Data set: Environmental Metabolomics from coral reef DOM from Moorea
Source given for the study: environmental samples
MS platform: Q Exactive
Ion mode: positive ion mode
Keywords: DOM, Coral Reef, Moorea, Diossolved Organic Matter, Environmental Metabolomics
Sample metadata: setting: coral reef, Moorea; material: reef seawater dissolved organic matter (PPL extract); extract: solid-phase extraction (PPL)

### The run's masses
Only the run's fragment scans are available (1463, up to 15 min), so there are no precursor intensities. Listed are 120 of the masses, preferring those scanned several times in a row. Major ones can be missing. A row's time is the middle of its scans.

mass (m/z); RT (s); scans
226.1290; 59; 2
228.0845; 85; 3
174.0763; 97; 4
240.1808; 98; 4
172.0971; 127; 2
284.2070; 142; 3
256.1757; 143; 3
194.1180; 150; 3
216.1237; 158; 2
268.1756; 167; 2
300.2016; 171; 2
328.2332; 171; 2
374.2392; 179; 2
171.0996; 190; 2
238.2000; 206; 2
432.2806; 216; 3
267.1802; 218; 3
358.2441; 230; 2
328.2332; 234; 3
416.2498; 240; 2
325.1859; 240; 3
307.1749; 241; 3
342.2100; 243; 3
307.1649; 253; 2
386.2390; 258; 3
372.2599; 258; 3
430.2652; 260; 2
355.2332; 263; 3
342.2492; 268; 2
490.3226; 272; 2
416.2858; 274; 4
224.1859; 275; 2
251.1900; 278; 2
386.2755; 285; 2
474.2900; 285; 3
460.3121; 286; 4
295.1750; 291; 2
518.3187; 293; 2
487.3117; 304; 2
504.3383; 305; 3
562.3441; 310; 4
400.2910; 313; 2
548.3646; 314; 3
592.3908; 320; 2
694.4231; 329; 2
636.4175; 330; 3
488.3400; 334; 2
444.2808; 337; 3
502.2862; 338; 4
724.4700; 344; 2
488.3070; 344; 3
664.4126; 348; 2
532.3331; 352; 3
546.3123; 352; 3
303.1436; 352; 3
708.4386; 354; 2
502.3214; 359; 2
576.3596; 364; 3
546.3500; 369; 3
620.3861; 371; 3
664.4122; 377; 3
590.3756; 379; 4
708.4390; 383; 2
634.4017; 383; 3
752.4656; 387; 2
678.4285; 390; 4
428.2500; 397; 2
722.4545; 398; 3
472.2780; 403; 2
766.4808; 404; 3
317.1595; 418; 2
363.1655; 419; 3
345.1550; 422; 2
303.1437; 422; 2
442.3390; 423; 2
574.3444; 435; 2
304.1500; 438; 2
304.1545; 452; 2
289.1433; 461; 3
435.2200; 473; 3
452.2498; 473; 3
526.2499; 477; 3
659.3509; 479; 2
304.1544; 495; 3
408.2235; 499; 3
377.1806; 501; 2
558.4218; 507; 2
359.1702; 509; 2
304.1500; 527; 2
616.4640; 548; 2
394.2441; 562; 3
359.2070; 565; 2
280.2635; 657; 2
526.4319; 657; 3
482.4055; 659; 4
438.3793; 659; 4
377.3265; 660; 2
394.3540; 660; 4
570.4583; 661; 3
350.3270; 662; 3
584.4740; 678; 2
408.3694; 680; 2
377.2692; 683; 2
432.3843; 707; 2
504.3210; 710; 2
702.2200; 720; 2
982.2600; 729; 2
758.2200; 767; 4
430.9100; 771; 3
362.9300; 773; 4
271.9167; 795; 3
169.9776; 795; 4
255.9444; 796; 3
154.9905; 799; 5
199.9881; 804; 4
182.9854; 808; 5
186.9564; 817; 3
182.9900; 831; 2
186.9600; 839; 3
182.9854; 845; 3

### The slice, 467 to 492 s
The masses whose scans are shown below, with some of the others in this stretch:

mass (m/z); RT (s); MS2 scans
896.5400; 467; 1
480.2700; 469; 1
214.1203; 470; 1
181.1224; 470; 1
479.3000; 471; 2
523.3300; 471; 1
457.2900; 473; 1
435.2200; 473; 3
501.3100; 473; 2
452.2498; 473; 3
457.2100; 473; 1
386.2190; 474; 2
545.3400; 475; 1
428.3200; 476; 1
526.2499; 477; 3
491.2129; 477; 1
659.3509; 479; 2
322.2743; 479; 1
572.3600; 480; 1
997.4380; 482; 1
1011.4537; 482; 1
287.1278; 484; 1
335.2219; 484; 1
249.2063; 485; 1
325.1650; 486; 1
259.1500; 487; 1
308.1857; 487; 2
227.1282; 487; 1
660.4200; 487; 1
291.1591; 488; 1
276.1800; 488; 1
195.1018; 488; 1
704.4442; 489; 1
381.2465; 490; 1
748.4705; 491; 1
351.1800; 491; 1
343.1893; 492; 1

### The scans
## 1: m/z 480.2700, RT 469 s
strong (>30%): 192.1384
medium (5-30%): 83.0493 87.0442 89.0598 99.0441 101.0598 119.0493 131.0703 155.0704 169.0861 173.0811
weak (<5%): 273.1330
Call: Fragments with one fitting formula: 173.0811 C8H13O4+, 169.0861 C9H13O3+, 155.0704 C8H11O3+, 131.0703 C6H11O3+, 101.0598 C5H9O2+, 99.0441 C5H7O2+, 89.0598 C4H9O2+, 87.0442 C4H7O2+, 83.0493 C5H7O+.

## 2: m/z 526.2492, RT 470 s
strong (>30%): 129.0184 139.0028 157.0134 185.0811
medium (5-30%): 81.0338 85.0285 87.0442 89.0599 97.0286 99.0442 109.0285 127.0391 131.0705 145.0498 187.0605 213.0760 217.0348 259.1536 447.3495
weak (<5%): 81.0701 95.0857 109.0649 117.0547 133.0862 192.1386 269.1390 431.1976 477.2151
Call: Ion C22H40NO13+, likely [M+NH4]+ of C22H36O13; structure open.
Peak formulas, by exact mass:
- 81.0338 C5H5O+
- 81.0701 C6H9+
- 85.0285 C4H5O2+
- 87.0442 C4H7O2+
- 89.0599 C4H9O2+
- 95.0857 C7H11+
- 97.0286 C5H5O2+
- 99.0442 C5H7O2+
- 109.0285 C6H5O2+
- 109.0649 C7H9O+
- 117.0547 C5H9O3+
- 127.0391 C6H7O3+
- 129.0184 C5H5O4+
- 131.0705 C6H11O3+
- 145.0498 C6H9O4+
- 157.0134 C6H5O5+
- 185.0811 C9H13O4+
- 187.0605 C8H11O5+
- 192.1386 C12H18NO+
- 213.0760 C10H13O5+
- 217.0348 C8H9O7+
- 259.1536 C13H23O5+
- 269.1390 C14H21O5+

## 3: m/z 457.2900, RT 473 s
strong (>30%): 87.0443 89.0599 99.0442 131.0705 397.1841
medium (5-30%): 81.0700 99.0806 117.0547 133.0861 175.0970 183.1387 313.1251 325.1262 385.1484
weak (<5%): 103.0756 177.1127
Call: Fragments with one fitting formula: 131.0705 C6H11O3+, 117.0547 C5H9O3+, 99.0806 C6H11O+, 99.0442 C5H7O2+, 89.0599 C4H9O2+, 87.0443 C4H7O2+, 81.0700 C6H9+.

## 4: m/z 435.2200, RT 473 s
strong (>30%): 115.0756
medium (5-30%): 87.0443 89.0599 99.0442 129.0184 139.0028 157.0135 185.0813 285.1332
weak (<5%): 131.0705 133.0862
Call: Ranked ion formulas (unconfirmed): C24H35O5S+, score 0.23. Fragments with one fitting formula: 157.0135 C6H5O5+, 129.0184 C5H5O4+, 115.0756 C6H11O2+, 99.0442 C5H7O2+, 89.0599 C4H9O2+, 87.0443 C4H7O2+.

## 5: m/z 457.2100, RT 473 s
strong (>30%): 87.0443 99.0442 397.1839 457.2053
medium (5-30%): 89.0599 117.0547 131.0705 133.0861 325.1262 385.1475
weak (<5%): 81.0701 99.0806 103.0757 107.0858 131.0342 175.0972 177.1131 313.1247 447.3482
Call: Fragments with one fitting formula: 131.0705 C6H11O3+, 117.0547 C5H9O3+, 99.0806 C6H11O+, 99.0442 C5H7O2+, 89.0599 C4H9O2+, 87.0443 C4H7O2+, 81.0701 C6H9+.

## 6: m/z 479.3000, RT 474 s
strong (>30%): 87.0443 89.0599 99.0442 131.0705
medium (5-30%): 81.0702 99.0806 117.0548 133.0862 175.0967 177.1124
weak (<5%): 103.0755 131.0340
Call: Ranked ion formulas (unconfirmed): C27H43O7+, score 0.39. Fragments with one fitting formula: 131.0705 C6H11O3+, 117.0548 C5H9O3+, 99.0806 C6H11O+, 99.0442 C5H7O2+, 89.0599 C4H9O2+, 87.0443 C4H7O2+, 81.0702 C6H9+.

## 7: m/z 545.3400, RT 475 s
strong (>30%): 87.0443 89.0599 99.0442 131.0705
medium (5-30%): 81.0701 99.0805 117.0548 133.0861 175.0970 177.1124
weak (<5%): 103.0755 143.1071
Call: Fragments with one fitting formula: 131.0705 C6H11O3+, 117.0548 C5H9O3+, 99.0805 C6H11O+, 99.0442 C5H7O2+, 89.0599 C4H9O2+, 87.0443 C4H7O2+, 81.0701 C6H9+.

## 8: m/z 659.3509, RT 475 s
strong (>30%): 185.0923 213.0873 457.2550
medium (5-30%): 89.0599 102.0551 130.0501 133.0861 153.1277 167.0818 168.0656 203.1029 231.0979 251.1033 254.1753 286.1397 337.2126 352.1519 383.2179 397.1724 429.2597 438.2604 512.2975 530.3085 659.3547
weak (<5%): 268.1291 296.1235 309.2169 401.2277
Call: Ranked ion formulas (unconfirmed): C30H51N4O12+, score 0.09. Losses from the precursor: C5H7NO3 to 530.3085. Fragments with one fitting formula: 168.0656 C8H10NO3+, 167.0818 C8H11N2O2+, 153.1277 C10H17O+, 130.0501 C5H8NO3+, 102.0551 C4H8NO2+, 89.0599 C4H9O2+.

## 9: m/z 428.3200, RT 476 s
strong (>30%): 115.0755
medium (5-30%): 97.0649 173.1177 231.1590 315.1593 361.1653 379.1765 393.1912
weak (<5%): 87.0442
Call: Ranked ion formulas (unconfirmed): C24H46NO3S+, score 0.66. Top candidate: [M+H]+ of C24H45NO3S. If C24H46NO3S+: fragments: 173.1177 C9H17O3+, 115.0755 C6H11O2+, 97.0649 C6H9O+, 87.0442 C4H7O2+.

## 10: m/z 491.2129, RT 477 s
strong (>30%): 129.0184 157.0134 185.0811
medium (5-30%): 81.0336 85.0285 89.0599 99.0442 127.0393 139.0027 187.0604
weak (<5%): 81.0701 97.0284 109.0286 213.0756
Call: Comes out with scan 2, and together they fit one molecule, C22H36O13, as [M+NH4]+ there and [M+H-H2O]+ here. That would make the ion C22H35O12+.
Peak formulas, by exact mass:
- 81.0336 C5H5O+
- 81.0701 C6H9+
- 85.0285 C4H5O2+
- 89.0599 C4H9O2+
- 97.0284 C5H5O2+
- 99.0442 C5H7O2+
- 109.0286 C6H5O2+
- 127.0393 C6H7O3+
- 129.0184 C5H5O4+
- 157.0134 C6H5O5+
- 185.0811 C9H13O4+
- 187.0604 C8H11O5+
- 213.0756 C10H13O5+

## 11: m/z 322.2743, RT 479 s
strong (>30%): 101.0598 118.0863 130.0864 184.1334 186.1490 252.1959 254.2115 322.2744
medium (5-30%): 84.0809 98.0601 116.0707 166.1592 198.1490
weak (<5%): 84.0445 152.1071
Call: Ion formula C20H36NO2+; adduct and structure open.
Peak formulas, by exact mass:
- 84.0445 C4H6NO+
- 84.0809 C5H10N+
- 98.0601 C5H8NO+
- 101.0598 C5H9O2+
- 116.0707 C5H10NO2+
- 118.0863 C5H12NO2+
- 130.0864 C6H12NO2+
- 152.1071 C9H14NO+
- 166.1592 C11H20N+
- 184.1334 C10H18NO2+
- 186.1490 C10H20NO2+
- 198.1490 C11H20NO2+
- 252.1959 C15H26NO2+ (C5H10 lost)
- 254.2115 C15H28NO2+ (C5H8 lost)
- 322.2744 precursor

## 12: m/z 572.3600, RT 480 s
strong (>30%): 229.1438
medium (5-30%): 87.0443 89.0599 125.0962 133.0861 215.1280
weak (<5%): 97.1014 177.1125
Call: Ranked ion formulas (unconfirmed): C33H50NO7+, score 0.31. Fragments with one fitting formula: 125.0962 C8H13O+, 89.0599 C4H9O2+, 87.0443 C4H7O2+.

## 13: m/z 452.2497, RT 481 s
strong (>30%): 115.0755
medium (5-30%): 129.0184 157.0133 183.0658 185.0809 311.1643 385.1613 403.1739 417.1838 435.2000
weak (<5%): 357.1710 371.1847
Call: Ion C20H38NO10+, likely [M+NH4]+ of C20H34O10; structure open. Likely class: Carboxylic acids and derivatives.
Peak formulas, by exact mass:
- 115.0755 C6H11O2+
- 129.0184 C5H5O4+
- 157.0133 C6H5O5+
- 183.0658 C9H11O4+
- 185.0809 C9H13O4+

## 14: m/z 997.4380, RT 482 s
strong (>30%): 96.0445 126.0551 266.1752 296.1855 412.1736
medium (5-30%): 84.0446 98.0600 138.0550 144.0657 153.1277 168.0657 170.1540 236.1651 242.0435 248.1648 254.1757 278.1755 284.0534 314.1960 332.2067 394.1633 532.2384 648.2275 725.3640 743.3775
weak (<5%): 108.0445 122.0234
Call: Fragments with one fitting formula: 170.1540 C10H20NO+, 168.0657 C8H10NO3+, 153.1277 C10H17O+, 144.0657 C6H10NO3+, 138.0550 C7H8NO2+, 126.0551 C6H8NO2+, 98.0600 C5H8NO+, 96.0445 C5H6NO+, 84.0446 C4H6NO+.

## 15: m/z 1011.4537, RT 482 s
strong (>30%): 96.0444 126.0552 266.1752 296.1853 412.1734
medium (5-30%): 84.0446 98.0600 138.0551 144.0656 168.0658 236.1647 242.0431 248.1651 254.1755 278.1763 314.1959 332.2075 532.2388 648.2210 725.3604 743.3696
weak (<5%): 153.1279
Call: Fragments with one fitting formula: 168.0658 C8H10NO3+, 144.0656 C6H10NO3+, 138.0551 C7H8NO2+, 126.0552 C6H8NO2+, 98.0600 C5H8NO+, 96.0444 C5H6NO+, 84.0446 C4H6NO+.

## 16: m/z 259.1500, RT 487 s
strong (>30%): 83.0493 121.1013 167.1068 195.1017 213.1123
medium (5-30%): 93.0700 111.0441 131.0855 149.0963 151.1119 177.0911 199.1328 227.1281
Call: Fragments with one fitting formula: 131.0855 C10H11+, 121.1013 C9H13+, 93.0700 C7H9+.

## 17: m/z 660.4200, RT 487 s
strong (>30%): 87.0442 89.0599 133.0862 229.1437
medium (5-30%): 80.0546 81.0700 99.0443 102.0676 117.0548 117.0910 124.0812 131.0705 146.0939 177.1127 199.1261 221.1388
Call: Ion C30H62NO14+, likely [M+NH4]+ of C30H58O14; structure open.
Peak formulas, by exact mass:
- 81.0700 C6H9+
- 87.0442 C4H7O2+
- 89.0599 C4H9O2+
- 99.0443 C5H7O2+
- 117.0548 C5H9O3+
- 117.0910 C6H13O2+
- 131.0705 C6H11O3+
- 177.1127 C8H17O4+
- 221.1388 C10H21O5+
- 229.1437 C12H21O4+

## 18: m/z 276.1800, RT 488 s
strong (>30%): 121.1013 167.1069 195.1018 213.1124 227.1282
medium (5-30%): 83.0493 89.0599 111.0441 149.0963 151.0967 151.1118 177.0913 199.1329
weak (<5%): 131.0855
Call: Ranked ion formulas (unconfirmed): C13H26NO5+, score 0.59. If C13H26NO5+: fragment formulas: 227.1282 C12H19O4+, 213.1124 C11H17O4+, 199.1329 C11H19O3+, 195.1018 C11H15O3+, 177.0913 C11H13O2+, 167.1069 C10H15O2+, 151.1118 C10H15O+, 151.0967 C6H15O4+, 149.0963 C10H13O+, 131.0855 C10H11+, 121.1013 C9H13+, 111.0441 C6H7O2+, 89.0599 C4H9O2+, 83.0493 C5H7O+.

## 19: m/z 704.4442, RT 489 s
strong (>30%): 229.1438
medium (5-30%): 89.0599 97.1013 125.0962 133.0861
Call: Ion C32H66NO15+, likely [M+NH4]+ of C32H62O15; structure open. Likely class: Fatty Acyls.
Chance of each structure for C32H62O15 [M+NH4]+:
- COC(=O)CCCCCCCC(=O)OCCOCCOCCOCCOCCOCCOCCOCCOCCOCCOCCO (in silico) (0.16)
- not listed (0.84)
Peak formulas, by exact mass:
- 89.0599 C4H9O2+
- 97.1013 C7H13+
- 125.0962 C8H13O+
- 229.1438 C12H21O4+

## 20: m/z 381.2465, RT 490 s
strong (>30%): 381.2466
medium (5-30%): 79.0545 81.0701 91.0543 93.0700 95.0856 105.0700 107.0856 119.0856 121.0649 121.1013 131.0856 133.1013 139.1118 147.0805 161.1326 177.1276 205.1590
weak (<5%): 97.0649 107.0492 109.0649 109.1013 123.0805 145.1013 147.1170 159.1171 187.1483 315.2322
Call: Ranked ion formulas (unconfirmed): C22H37O3S+, score 0.33. Fragments with one fitting formula: 161.1326 C12H17+, 159.1171 C12H15+, 147.1170 C11H15+, 145.1013 C11H13+, 139.1118 C9H15O+, 131.0856 C10H11+, 123.0805 C8H11O+, 121.1013 C9H13+, 121.0649 C8H9O+, 119.0856 C9H11+, 109.1013 C8H13+, 109.0649 C7H9O+, 107.0856 C8H11+, 107.0492 C7H7O+, 105.0700 C8H9+, 97.0649 C6H9O+, 95.0856 C7H11+, 93.0700 C7H9+, 91.0543 C7H7+, 81.0701 C6H9+, 79.0545 C6H7+.

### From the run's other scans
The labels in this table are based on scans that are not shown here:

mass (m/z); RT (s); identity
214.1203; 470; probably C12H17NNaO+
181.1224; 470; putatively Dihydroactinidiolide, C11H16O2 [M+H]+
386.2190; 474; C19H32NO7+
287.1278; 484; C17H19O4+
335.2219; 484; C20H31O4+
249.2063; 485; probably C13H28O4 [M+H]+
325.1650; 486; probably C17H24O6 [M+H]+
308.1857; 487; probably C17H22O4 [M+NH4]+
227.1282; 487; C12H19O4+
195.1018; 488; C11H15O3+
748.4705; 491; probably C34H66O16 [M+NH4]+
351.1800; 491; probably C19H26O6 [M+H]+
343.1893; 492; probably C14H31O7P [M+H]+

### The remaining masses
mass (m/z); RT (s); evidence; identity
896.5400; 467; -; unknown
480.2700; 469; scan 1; unknown
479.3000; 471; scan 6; unknown
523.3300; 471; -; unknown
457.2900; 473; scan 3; unknown
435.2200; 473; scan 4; unknown
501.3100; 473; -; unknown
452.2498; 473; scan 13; probably C20H34O10 [M+NH4]+
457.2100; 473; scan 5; unknown
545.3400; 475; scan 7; unknown
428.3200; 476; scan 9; unknown
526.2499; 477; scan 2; probably C22H36O13 [M+NH4]+
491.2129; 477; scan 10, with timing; probably [M+H-H2O]+ of the molecule that gives 526.2499 (C22H36O13)
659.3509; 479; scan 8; unknown
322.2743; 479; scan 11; C20H36NO2+
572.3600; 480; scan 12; unknown
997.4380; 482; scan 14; unknown
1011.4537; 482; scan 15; unknown
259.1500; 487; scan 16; unknown
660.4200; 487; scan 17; probably C30H58O14 [M+NH4]+
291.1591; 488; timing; probably [M+H]+ of the molecule that gives 308.1857 (C17H22O4)
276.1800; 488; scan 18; unknown
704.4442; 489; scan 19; probably C32H62O15 [M+NH4]+
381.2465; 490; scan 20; unknown

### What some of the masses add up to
- At 477 s, 2 masses probably come from one molecule, C22H36O13: 526.2499 [M+NH4]+ and 491.2129 [M+H-H2O]+.
- At 487 s, 2 masses probably come from one molecule, C17H22O4: 308.1857 [M+NH4]+ and 291.1591 [M+H]+.